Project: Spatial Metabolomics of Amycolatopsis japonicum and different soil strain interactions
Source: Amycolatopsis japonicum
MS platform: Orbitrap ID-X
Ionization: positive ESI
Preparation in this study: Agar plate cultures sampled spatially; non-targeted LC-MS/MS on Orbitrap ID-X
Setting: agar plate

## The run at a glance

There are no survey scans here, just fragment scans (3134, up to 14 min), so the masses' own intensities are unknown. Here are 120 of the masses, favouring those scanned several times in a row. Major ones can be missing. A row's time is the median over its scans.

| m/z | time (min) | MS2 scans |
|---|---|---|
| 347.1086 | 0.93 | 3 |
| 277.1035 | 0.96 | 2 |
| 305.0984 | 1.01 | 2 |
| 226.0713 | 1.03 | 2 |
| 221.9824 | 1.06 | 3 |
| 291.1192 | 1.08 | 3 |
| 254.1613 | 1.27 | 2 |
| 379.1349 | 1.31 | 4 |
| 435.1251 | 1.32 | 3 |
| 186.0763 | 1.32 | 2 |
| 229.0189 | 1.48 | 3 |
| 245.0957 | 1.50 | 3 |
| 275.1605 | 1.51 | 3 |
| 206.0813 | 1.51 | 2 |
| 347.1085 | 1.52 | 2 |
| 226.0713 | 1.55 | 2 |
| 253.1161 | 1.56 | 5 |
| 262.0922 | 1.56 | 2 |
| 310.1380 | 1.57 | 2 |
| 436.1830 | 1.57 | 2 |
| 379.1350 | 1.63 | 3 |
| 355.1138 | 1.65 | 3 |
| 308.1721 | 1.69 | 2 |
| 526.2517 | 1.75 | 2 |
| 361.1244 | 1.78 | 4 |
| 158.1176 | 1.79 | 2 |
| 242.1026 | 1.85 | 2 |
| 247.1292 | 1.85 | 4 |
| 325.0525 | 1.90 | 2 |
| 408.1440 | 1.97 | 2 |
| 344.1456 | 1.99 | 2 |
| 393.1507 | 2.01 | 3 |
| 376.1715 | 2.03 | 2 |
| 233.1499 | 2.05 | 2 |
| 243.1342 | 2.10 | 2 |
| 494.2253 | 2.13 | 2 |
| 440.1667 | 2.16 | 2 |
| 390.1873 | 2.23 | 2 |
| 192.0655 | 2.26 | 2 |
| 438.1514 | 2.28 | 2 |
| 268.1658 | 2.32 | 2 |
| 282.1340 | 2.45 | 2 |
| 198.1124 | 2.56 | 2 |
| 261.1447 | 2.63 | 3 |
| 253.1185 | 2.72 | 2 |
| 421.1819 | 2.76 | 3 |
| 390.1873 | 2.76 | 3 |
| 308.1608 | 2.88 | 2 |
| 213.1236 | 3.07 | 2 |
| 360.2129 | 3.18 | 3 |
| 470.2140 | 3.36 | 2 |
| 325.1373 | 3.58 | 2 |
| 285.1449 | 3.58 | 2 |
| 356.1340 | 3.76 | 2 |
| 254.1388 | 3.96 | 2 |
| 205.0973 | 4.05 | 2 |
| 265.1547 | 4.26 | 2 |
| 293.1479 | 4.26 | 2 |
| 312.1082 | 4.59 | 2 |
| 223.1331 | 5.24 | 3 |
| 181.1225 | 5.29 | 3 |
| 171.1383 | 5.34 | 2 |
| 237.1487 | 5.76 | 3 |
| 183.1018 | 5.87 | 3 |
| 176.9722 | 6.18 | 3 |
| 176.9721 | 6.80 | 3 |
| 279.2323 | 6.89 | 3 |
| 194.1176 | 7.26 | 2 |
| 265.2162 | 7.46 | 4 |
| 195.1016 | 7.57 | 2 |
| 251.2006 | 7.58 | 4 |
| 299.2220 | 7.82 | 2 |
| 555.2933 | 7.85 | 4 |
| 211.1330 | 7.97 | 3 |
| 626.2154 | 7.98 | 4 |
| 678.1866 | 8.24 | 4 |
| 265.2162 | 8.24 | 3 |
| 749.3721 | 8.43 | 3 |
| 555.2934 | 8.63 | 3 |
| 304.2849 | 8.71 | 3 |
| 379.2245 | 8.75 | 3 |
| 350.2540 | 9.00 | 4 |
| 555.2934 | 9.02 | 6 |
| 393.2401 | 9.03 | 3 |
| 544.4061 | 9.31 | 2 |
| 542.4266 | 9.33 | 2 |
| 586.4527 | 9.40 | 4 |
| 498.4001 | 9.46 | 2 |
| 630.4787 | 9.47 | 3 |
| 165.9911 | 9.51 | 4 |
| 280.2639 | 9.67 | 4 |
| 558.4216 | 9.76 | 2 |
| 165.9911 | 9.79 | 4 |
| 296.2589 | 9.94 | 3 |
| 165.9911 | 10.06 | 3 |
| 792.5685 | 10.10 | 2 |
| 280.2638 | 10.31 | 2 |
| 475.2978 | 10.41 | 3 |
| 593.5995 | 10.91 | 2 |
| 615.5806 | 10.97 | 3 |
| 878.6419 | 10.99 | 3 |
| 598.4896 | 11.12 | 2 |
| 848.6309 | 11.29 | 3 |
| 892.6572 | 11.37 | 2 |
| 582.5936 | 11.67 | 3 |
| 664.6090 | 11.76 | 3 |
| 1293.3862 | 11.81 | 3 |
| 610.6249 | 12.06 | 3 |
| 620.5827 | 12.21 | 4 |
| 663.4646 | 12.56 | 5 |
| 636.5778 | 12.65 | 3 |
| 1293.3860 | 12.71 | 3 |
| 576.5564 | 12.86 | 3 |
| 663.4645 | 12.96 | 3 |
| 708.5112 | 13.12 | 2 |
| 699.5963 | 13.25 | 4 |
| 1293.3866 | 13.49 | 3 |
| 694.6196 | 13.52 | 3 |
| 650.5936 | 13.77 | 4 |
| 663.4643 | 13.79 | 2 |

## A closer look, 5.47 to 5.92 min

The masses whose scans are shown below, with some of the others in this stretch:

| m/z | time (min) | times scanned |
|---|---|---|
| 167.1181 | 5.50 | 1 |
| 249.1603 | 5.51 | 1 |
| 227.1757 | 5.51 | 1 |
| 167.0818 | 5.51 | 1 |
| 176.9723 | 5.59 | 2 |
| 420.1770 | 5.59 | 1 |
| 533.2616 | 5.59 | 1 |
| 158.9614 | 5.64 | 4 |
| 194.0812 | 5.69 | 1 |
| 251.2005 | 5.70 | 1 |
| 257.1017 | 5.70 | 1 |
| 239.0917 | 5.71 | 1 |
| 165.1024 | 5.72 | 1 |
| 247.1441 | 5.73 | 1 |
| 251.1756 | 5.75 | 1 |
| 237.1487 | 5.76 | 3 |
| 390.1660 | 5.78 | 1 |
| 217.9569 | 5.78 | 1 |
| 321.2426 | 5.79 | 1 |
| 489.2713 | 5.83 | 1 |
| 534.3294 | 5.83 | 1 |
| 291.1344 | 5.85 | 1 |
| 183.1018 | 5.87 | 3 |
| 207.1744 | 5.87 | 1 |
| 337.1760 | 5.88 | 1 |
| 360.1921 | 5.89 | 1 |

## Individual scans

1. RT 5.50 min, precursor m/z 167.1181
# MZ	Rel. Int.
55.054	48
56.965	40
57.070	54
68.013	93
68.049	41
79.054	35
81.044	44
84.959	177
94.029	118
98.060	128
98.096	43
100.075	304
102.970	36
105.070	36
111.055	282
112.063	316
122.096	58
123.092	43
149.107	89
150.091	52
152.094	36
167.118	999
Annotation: Ion formula C9H15N2O+; adduct and structure open. Estimated probability 0.96.
Fragment ions: 55.054 = C4H7+ | 57.070 = C4H9+ | 68.013 = C3H2NO+ | 68.049 = C4H6N+ | 79.054 = C6H7+ | 81.044 = C4H5N2+ | 94.029 = C5H4NO+ | 98.060 = C5H8NO+ | 98.096 = C6H12N+ | 100.075 = C5H10NO+ | 105.070 = C8H9+ | 111.055 = C5H7N2O+ | 122.096 = C8H12N+ | 123.092 = C7H11N2+ | 149.107 = C9H13N2+ | 150.091 = C9H12NO+ | 152.094 = C8H12N2O+• | 167.118 = precursor

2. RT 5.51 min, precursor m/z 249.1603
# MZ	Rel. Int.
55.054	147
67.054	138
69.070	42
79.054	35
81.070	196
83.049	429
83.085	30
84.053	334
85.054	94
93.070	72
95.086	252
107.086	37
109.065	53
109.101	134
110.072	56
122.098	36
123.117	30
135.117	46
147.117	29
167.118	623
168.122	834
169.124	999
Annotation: Tentative composition C14H21N2O2+. A better scan would help confirm this. Some main peaks are unassigned, so the spectrum may be mixed.

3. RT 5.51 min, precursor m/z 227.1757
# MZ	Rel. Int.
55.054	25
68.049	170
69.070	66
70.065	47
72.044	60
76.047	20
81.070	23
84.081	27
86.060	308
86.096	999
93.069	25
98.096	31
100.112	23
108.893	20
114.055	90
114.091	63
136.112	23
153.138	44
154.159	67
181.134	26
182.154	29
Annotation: Likely formula C12H22N2O2 ([M+H]+, ion C12H23N2O2+). Estimated probability 0.90.
Fragment ions: 68.049 = C4H6N+ | 69.070 = C5H9+ | 70.065 = C4H8N+ | 72.044 = C3H6NO+ | 86.060 = C4H8NO+ | 86.096 = C5H12N+ | 114.055 = C5H8NO2+ | 114.091 = C6H12NO+ | 153.138 = C9H17N2+ | 154.159 = C10H20N+
Candidates for C12H22N2O2 [M+H]+, with the chance of each: 48% Cyclo(L-leucyl-leucyl), CC(C)CC1NC(=O)C(CC(C)C)NC1=O | 4% Cyclo-(Leu-Ile), CCC(C)C1N=C(O)C(CC(C)C)N=C1O | 48% not listed

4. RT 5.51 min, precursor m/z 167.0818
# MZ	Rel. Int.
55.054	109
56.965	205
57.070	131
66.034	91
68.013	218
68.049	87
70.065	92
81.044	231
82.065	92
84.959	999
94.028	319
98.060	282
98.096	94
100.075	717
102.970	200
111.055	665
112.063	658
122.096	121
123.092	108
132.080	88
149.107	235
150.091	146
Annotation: Likely formula C8H10N2O2 ([M+H]+, ion C8H11N2O2+). Estimated probability 0.73.
Fragment ions: 55.054 = C4H7+ | 57.070 = C4H9+ | 66.034 = C4H4N+ | 68.013 = C3H2NO+ | 68.049 = C4H6N+ | 70.065 = C4H8N+ | 81.044 = C4H5N2+ | 82.065 = C5H8N+ | 94.028 = C5H4NO+ | 98.060 = C5H8NO+ | 100.075 = C5H10NO+ | 111.055 = C5H7N2O+ | 123.092 = C7H11N2+

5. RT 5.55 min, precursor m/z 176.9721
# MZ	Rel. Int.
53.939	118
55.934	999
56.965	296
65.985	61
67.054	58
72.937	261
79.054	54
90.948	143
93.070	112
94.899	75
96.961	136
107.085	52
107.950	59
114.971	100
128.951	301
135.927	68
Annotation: Reads as inorganic or metal-containing ion. Estimated probability 0.80.

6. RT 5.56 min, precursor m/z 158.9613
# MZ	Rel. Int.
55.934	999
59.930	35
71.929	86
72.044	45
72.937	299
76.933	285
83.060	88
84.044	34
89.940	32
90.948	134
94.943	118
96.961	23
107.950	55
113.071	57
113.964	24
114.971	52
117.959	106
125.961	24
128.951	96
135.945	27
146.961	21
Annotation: Reads as salt cluster ion. Estimated probability 0.80.

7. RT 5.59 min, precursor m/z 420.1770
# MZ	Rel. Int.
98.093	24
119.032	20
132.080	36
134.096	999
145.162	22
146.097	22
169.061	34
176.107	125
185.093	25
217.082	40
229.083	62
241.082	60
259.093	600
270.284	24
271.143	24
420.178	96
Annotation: Formula candidates: C20H26N3O7+ 0.78. If right, neutral C20H25N3O7, [M+H]+. If C20H26N3O7+: fragments: 259.093 C10H15N2O6+, 241.082 C10H13N2O5+, 229.083 C9H13N2O5+, 176.107 C11H14NO+, 134.096 C9H12N+.

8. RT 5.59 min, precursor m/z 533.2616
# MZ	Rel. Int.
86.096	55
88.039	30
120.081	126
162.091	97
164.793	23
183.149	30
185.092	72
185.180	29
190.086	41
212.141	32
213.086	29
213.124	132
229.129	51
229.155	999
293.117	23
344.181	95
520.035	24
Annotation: Formula candidates: C26H37N4O8+ 0.12. By mass alone: 120.081 C8H10N+, 86.096 C5H12N+.

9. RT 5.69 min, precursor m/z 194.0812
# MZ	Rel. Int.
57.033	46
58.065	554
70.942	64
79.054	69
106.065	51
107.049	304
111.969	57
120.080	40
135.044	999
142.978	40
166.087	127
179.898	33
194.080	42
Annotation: Ion formula C10H12NO3+; adduct and structure open. Estimated probability 0.99.
Fragment ions: 57.033 = C3H5O+ | 58.065 = C3H8N+ | 79.054 = C6H7+ | 106.065 = C7H8N+ | 107.049 = C7H7O+ | 120.080 = C8H10N+ | 135.044 = C8H7O2+ | 166.087 = C9H12NO2+ | 194.080 = precursor
Candidates for C10H11NO3 [M+H]+, with the chance of each: 11% Phenylacetylglycine, O=C(O)CNC(=O)Cc1ccccc1 | 89% not listed

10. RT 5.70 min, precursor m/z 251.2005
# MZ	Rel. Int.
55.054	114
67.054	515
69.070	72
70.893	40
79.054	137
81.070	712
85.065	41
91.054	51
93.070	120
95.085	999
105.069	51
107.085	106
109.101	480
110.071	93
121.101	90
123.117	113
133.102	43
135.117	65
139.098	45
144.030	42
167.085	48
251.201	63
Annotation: Ion formula C16H27O2+; adduct and structure open. Estimated probability 1.00. Likely class: Fatty Acyls.
Fragment ions: 55.054 = C4H7+ | 67.054 = C5H7+ | 69.070 = C5H9+ | 79.054 = C6H7+ | 81.070 = C6H9+ | 85.065 = C5H9O+ | 91.054 = C7H7+ | 93.070 = C7H9+ | 95.085 = C7H11+ | 105.069 = C8H9+ | 107.085 = C8H11+ | 109.101 = C8H13+ | 121.101 = C9H13+ | 123.117 = C9H15+ | 133.102 = C10H13+ | 135.117 = C10H15+ | 251.201 = precursor

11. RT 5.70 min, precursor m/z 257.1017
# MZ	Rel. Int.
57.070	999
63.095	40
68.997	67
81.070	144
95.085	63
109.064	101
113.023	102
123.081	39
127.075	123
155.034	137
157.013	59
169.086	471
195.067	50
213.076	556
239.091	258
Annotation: Likely formula C12H16O6 ([M+H]+, ion C12H17O6+). Estimated probability 0.96.
Fragment ions: 57.070 = C4H9+ | 68.997 = C3HO2+ | 81.070 = C6H9+ | 95.085 = C7H11+ | 109.064 = C7H9O+ | 113.023 = C5H5O3+ | 127.075 = C7H11O2+ | 155.034 = C7H7O4+ | 157.013 = C6H5O5+ | 169.086 = C9H13O3+ | 213.076 = C10H13O5+ | 239.091 = C12H15O5+

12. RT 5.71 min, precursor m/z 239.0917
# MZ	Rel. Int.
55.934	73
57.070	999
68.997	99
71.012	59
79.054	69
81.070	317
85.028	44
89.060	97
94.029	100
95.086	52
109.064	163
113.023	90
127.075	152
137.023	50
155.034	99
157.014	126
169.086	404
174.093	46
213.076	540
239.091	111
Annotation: Appears at about the same time as scan 11, and together they fit one molecule, C12H16O6, as [M+H]+ there and [M+H-H2O]+ here. The ion is then C12H15O5+.
Fragment ions: 57.070 = C4H9+ | 68.997 = C3HO2+ | 71.012 = C3H3O2+ | 79.054 = C6H7+ | 81.070 = C6H9+ | 85.028 = C4H5O2+ | 89.060 = C4H9O2+ | 95.086 = C7H11+ | 109.064 = C7H9O+ | 113.023 = C5H5O3+ | 127.075 = C7H11O2+ | 137.023 = C7H5O3+ | 155.034 = C7H7O4+ | 157.014 = C6H5O5+ | 169.086 = C9H13O3+ | 213.076 = C10H13O5+ | 239.091 = precursor

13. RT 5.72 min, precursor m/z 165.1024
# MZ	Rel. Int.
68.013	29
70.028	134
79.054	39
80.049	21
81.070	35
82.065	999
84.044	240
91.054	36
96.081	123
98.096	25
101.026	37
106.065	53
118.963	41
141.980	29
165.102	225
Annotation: Ion formula C9H13N2O+; adduct and structure open. Estimated probability 0.99.
Fragment ions: 70.028 = C3H4NO+ | 82.065 = C5H8N+ | 84.044 = C4H6NO+ | 96.081 = C6H10N+ | 106.065 = C7H8N+ | 165.102 = precursor

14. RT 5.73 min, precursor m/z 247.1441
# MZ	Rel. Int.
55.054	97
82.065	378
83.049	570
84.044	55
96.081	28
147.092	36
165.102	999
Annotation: Ion formula C14H19N2O2+; adduct and structure open. Estimated probability 0.99.
Fragment ions: 55.054 = C4H7+ | 82.065 = C5H8N+ | 83.049 = C5H7O+ | 84.044 = C4H6NO+ | 165.102 = C9H13N2O+

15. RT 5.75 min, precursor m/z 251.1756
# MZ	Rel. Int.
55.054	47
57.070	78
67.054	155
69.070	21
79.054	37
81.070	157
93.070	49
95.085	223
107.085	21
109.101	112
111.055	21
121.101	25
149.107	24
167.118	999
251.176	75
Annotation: Likely formula C14H22N2O2 ([M+H]+, ion C14H23N2O2+). Estimated probability 0.83.
Fragment ions: 55.054 = C4H7+ | 57.070 = C4H9+ | 67.054 = C5H7+ | 81.070 = C6H9+ | 93.070 = C7H9+ | 95.085 = C7H11+ | 109.101 = C8H13+ | 167.118 = C9H15N2O+ | 251.176 = precursor

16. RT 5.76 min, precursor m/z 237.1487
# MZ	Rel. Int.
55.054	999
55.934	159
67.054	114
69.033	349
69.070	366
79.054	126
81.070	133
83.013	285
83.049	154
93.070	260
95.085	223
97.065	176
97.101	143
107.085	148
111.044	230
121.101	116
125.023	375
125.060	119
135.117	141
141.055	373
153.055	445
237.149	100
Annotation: Ion formula C14H21O3+; adduct and structure open. Estimated probability 1.00.
Fragment ions: 55.054 = C4H7+ | 67.054 = C5H7+ | 69.033 = C4H5O+ | 69.070 = C5H9+ | 79.054 = C6H7+ | 81.070 = C6H9+ | 83.013 = C4H3O2+ | 83.049 = C5H7O+ | 93.070 = C7H9+ | 95.085 = C7H11+ | 97.065 = C6H9O+ | 97.101 = C7H13+ | 107.085 = C8H11+ | 111.044 = C6H7O2+ | 121.101 = C9H13+ | 125.023 = C6H5O3+ | 125.060 = C7H9O2+ | 135.117 = C10H15+ | 141.055 = C7H9O3+ | 153.055 = C8H9O3+ | 237.149 = precursor

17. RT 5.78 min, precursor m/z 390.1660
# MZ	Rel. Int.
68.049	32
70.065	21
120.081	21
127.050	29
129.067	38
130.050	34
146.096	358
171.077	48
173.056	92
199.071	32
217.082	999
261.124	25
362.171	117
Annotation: Tentative composition C19H24N3O6+. Estimated probability 0.63.
Fragment ions: 146.096 = C10H12N+ | 171.077 = C7H11N2O3+ | 173.056 = C6H9N2O4+ | 217.082 = C8H13N2O5+ | 362.171 = C18H24N3O5+

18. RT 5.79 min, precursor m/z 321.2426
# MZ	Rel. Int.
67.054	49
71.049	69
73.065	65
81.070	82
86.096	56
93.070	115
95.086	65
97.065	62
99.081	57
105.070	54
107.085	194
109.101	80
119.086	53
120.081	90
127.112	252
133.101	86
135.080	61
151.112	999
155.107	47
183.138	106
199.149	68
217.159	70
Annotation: Ion formula C20H33O3+; adduct and structure open. Estimated probability 1.00.
Fragment ions: 67.054 = C5H7+ | 71.049 = C4H7O+ | 73.065 = C4H9O+ | 81.070 = C6H9+ | 93.070 = C7H9+ | 95.086 = C7H11+ | 97.065 = C6H9O+ | 99.081 = C6H11O+ | 105.070 = C8H9+ | 107.085 = C8H11+ | 109.101 = C8H13+ | 119.086 = C9H11+ | 127.112 = C8H15O+ | 133.101 = C10H13+ | 135.080 = C9H11O+ | 151.112 = C10H15O+ | 155.107 = C9H15O2+ | 183.138 = C11H19O2+ | 217.159 = C15H21O+

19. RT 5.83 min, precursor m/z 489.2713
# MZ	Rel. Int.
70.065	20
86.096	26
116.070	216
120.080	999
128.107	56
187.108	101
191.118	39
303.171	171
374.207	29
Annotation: Likely formula C25H36N4O6 ([M+H]+, ion C25H37N4O6+). Estimated probability 1.00.
Fragment ions: 116.070 = C5H10NO2+ | 120.080 = C8H10N+ | 128.107 = C7H14NO+ | 187.108 = C8H15N2O3+ | 303.171 = C17H23N2O3+
Candidates for C25H36N4O6 [M+H]+, with the chance of each: 9% CC(=O)NC(CC(C)C)C(=O)NC(Cc1ccccc1)C(=O)NC(C)C(=O)N1CCCC1C(=O)O (in silico) | 5% CCC(C)C(NC(C)=O)C(=O)NC(Cc1ccccc1)C(=O)NC(C)C(=O)N1CCCC1C(=O)O (in silico) | 86% not listed

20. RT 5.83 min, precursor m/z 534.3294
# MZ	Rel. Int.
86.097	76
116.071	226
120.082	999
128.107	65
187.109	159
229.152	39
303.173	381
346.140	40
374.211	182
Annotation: By mass alone: 128.107 C7H14NO+, 86.097 C5H12N+.

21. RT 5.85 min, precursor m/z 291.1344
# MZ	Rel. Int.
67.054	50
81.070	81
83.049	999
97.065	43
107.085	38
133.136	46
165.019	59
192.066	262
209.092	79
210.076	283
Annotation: Tentative composition C15H19N2O4+. Estimated probability 0.61.
Fragment ions: 67.054 = C5H7+ | 81.070 = C6H9+ | 83.049 = C5H7O+ | 97.065 = C6H9O+ | 165.019 = C8H5O4+ | 192.066 = C10H10NO3+ | 209.092 = C10H13N2O3+ | 210.076 = C10H12NO4+

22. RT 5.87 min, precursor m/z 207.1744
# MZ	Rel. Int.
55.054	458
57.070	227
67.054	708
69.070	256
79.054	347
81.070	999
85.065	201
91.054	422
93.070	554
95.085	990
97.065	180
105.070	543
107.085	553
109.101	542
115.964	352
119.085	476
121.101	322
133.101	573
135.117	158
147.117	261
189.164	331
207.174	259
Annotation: Ion formula C14H23O+; adduct and structure open. Estimated probability 1.00.
Fragment ions: 55.054 = C4H7+ | 57.070 = C4H9+ | 67.054 = C5H7+ | 69.070 = C5H9+ | 79.054 = C6H7+ | 81.070 = C6H9+ | 85.065 = C5H9O+ | 91.054 = C7H7+ | 93.070 = C7H9+ | 95.085 = C7H11+ | 97.065 = C6H9O+ | 105.070 = C8H9+ | 107.085 = C8H11+ | 109.101 = C8H13+ | 119.085 = C9H11+ | 121.101 = C9H13+ | 133.101 = C10H13+ | 135.117 = C10H15+ | 147.117 = C11H15+ | 189.164 = C14H21+ | 207.174 = precursor

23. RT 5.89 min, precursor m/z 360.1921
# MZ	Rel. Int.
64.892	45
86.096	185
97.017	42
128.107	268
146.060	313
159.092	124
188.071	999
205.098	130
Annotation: Likely formula C19H25N3O4 ([M+H]+, ion C19H26N3O4+). Estimated probability 1.00.
Fragment ions: 86.096 = C5H12N+ | 128.107 = C7H14NO+ | 146.060 = C9H8NO+ | 159.092 = C10H11N2+ | 188.071 = C11H10NO2+

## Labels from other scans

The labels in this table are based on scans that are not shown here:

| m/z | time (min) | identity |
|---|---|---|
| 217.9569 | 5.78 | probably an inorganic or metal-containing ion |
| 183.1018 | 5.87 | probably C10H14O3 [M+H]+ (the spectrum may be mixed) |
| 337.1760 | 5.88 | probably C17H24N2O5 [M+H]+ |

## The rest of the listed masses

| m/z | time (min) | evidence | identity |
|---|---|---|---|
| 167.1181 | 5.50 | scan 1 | C9H15N2O+ |
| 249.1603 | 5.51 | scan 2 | tentatively C14H21N2O2+ (the spectrum may be mixed) |
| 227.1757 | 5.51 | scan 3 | probably C12H22N2O2 [M+H]+ |
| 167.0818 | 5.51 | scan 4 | probably C8H10N2O2 [M+H]+ |
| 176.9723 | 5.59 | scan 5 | probably an inorganic or metal-containing ion |
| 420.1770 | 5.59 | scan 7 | unlabelled |
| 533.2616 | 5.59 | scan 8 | unlabelled |
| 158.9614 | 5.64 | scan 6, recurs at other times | probably a salt cluster ion (perhaps background, or a peak's tail) |
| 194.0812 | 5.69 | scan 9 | C10H12NO3+ |
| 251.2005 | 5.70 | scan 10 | C16H27O2+ |
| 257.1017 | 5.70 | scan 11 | probably C12H16O6 [M+H]+ |
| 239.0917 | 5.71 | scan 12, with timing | probably [M+H-H2O]+ of the molecule that gives 257.1017 (C12H16O6) |
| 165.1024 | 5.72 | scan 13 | C9H13N2O+ |
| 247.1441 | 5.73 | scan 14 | C14H19N2O2+ |
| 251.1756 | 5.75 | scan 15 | probably C14H22N2O2 [M+H]+ |
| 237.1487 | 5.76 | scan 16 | C14H21O3+ |
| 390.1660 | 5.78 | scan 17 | tentatively C19H24N3O6+ |
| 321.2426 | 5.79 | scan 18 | C20H33O3+ |
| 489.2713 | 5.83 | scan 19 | probably C25H36N4O6 [M+H]+ |
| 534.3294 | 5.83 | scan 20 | unlabelled |
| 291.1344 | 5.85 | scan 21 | tentatively C15H19N2O4+ |
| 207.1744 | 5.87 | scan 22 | C14H23O+ |
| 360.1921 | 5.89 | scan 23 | probably C19H25N3O4 [M+H]+ |

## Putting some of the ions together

- At 5.70 min, 2 masses probably come from one molecule, C12H16O6: 257.1017 [M+H]+ and 239.0917 [M+H-H2O]+.